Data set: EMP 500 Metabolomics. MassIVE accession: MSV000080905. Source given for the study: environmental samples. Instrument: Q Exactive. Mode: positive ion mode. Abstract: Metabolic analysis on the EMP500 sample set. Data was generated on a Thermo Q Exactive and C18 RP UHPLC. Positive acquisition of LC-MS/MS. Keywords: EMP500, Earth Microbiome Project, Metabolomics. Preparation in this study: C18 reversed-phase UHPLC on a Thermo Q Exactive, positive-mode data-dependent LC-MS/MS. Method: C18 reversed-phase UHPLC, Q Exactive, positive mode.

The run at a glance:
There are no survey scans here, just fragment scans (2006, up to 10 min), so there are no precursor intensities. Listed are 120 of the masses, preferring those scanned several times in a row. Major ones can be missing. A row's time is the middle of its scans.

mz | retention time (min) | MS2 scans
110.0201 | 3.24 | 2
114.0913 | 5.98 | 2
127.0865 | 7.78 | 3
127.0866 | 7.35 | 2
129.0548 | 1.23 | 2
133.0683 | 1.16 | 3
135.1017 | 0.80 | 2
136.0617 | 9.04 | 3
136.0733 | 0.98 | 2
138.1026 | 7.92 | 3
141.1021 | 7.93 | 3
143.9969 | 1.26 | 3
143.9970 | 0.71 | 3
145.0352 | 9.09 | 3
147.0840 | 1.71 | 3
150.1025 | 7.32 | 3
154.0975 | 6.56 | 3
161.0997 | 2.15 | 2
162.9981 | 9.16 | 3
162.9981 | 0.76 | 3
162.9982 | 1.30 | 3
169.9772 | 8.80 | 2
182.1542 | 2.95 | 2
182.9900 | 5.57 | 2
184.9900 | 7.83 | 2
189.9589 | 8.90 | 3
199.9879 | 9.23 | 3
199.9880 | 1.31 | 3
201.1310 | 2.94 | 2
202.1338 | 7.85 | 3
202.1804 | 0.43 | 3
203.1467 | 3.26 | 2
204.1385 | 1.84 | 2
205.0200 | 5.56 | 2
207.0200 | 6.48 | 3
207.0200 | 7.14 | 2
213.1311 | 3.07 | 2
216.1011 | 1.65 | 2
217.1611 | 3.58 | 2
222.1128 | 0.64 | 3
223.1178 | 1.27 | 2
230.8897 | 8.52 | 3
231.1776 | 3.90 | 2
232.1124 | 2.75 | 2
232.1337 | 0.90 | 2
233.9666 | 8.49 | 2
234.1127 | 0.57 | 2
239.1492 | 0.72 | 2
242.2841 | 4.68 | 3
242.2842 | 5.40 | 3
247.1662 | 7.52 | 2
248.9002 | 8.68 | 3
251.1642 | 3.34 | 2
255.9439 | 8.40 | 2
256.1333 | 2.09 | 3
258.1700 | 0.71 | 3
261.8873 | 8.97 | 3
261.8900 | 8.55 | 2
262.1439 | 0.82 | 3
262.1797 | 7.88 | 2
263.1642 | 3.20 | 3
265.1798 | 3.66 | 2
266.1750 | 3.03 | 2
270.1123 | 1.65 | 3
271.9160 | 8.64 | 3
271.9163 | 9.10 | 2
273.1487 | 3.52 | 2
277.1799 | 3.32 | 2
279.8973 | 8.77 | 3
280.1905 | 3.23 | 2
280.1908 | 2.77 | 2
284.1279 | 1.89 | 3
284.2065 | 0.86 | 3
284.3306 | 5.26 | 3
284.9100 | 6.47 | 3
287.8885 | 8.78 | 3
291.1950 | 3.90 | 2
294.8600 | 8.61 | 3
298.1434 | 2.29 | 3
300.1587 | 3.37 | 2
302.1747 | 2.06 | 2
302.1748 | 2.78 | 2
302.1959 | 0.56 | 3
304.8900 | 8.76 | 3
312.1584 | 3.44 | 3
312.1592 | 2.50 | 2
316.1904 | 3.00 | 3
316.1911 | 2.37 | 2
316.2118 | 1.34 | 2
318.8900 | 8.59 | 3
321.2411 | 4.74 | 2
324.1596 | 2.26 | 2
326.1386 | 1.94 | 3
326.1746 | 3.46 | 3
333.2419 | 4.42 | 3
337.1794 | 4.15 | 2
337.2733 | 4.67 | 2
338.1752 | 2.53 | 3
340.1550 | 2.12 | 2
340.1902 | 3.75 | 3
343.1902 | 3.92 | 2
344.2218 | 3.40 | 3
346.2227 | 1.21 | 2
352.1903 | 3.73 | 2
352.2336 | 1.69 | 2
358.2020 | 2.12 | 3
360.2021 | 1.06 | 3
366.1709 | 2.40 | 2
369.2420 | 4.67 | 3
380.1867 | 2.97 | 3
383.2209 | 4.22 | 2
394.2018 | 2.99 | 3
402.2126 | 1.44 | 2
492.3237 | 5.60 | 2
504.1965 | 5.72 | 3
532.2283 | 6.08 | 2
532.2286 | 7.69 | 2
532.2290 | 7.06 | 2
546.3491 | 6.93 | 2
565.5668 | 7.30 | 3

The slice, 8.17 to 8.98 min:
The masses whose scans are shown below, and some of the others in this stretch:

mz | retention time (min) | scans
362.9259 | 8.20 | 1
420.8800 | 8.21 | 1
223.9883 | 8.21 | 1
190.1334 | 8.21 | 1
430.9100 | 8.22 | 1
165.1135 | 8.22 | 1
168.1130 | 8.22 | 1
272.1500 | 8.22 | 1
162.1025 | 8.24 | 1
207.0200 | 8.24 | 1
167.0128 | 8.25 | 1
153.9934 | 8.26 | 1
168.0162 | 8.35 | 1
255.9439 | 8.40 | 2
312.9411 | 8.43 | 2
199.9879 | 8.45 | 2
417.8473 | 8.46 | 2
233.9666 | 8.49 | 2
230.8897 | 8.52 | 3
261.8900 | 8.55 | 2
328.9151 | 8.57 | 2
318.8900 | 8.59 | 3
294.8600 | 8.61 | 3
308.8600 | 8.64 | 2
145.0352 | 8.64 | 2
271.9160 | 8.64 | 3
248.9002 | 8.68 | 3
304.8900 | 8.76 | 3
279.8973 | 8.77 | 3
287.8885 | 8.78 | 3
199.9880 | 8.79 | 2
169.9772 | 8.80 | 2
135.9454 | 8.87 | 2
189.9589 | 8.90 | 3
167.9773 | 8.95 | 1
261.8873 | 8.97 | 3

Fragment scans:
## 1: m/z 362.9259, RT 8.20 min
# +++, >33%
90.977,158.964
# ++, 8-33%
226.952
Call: Reads as salt cluster ion.

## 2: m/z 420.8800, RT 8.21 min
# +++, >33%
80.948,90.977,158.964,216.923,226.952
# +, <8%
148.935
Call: Reads as inorganic or metal-containing ion.

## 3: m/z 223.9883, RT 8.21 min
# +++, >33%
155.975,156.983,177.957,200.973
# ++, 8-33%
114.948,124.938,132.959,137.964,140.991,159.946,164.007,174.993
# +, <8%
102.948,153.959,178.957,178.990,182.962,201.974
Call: Reads as inorganic or metal-containing ion.

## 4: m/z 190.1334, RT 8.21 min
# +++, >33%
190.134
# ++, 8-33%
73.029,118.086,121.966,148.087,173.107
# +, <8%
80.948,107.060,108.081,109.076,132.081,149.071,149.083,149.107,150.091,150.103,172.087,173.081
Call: Ion formula probably C11H16N3+. The call may need more than this one scan.

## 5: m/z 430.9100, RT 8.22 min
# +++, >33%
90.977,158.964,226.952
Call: Reads as salt cluster ion.

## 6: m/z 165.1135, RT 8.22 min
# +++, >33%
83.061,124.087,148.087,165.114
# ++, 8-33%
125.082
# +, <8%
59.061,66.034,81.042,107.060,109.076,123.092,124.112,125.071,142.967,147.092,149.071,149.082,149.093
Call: Ion formula C8H13N4+; adduct and structure open.
Assigned peaks:
  m/z 59.061 C2H7N2+
  m/z 66.034 C4H4N+
  m/z 83.061 C4H7N2+
  m/z 107.060 C6H7N2+
  m/z 123.092 C7H11N2+
  m/z 124.087 C6H10N3+
  m/z 125.082 C5H9N4+
  m/z 148.087 C8H10N3+
  m/z 149.082 C7H9N4+
  m/z 165.114 C8H13N4+ (precursor)

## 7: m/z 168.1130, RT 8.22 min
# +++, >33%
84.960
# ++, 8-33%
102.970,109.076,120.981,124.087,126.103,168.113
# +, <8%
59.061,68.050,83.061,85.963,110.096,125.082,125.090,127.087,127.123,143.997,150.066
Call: Ion formula probably C8H14N3O+. A better scan would help confirm this. Some main peaks are unassigned, so the spectrum may be mixed.

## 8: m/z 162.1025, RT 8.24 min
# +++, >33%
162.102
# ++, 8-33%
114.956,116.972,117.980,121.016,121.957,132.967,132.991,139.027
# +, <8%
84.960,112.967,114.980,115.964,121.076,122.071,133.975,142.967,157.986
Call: Ion formula probably C9H12N3+. A better scan would help confirm this.

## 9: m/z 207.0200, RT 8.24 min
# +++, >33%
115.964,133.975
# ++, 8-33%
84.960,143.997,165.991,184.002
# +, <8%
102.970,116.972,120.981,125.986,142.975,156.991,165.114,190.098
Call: Reads as inorganic or metal-containing ion.

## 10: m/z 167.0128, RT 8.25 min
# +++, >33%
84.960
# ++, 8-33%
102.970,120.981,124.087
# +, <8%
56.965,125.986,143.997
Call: Probably not a sample metabolite as such: calcium adduct ion, CaC5H7N2O2+.

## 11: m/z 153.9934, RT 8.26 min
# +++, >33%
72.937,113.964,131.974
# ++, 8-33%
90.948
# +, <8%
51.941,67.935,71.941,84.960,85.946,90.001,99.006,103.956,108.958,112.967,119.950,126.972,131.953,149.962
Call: Reads as inorganic or metal-containing ion.

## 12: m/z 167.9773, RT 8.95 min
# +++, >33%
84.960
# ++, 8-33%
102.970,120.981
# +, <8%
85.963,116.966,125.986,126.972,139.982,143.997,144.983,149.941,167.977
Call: Reads as inorganic or metal-containing ion.

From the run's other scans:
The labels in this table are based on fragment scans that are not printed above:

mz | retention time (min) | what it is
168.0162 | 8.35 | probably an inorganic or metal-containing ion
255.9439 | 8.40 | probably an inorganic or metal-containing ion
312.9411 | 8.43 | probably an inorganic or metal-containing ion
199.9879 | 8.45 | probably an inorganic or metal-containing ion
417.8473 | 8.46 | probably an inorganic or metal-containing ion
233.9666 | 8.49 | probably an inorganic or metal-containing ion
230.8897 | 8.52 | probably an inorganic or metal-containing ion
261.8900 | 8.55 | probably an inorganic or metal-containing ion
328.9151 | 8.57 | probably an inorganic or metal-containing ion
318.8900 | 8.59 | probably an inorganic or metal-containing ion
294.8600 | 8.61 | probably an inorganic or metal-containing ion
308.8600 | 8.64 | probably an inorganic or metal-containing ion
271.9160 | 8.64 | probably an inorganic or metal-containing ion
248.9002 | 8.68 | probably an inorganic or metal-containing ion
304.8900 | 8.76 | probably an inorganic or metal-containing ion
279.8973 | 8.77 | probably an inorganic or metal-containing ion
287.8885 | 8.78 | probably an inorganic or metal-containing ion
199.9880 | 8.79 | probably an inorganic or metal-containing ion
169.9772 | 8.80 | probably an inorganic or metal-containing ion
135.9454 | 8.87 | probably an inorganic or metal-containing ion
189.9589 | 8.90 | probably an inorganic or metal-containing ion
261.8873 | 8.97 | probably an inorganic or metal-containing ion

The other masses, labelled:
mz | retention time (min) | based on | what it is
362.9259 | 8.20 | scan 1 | probably a salt cluster ion
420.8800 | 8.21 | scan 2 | probably an inorganic or metal-containing ion
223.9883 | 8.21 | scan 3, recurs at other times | probably an inorganic or metal-containing ion (perhaps background, or a peak's tail)
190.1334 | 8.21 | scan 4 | tentatively C11H16N3+
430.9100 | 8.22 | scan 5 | probably a salt cluster ion
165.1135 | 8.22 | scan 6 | C8H13N4+
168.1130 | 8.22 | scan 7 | tentatively C8H14N3O+ (the spectrum may be mixed)
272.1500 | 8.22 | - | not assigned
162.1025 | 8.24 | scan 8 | tentatively C9H12N3+
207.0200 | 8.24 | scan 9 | probably an inorganic or metal-containing ion
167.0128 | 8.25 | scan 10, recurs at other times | probably a calcium adduct ion (perhaps background, or a peak's tail)
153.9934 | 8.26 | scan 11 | probably an inorganic or metal-containing ion
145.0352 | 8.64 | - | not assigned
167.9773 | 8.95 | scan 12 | probably an inorganic or metal-containing ion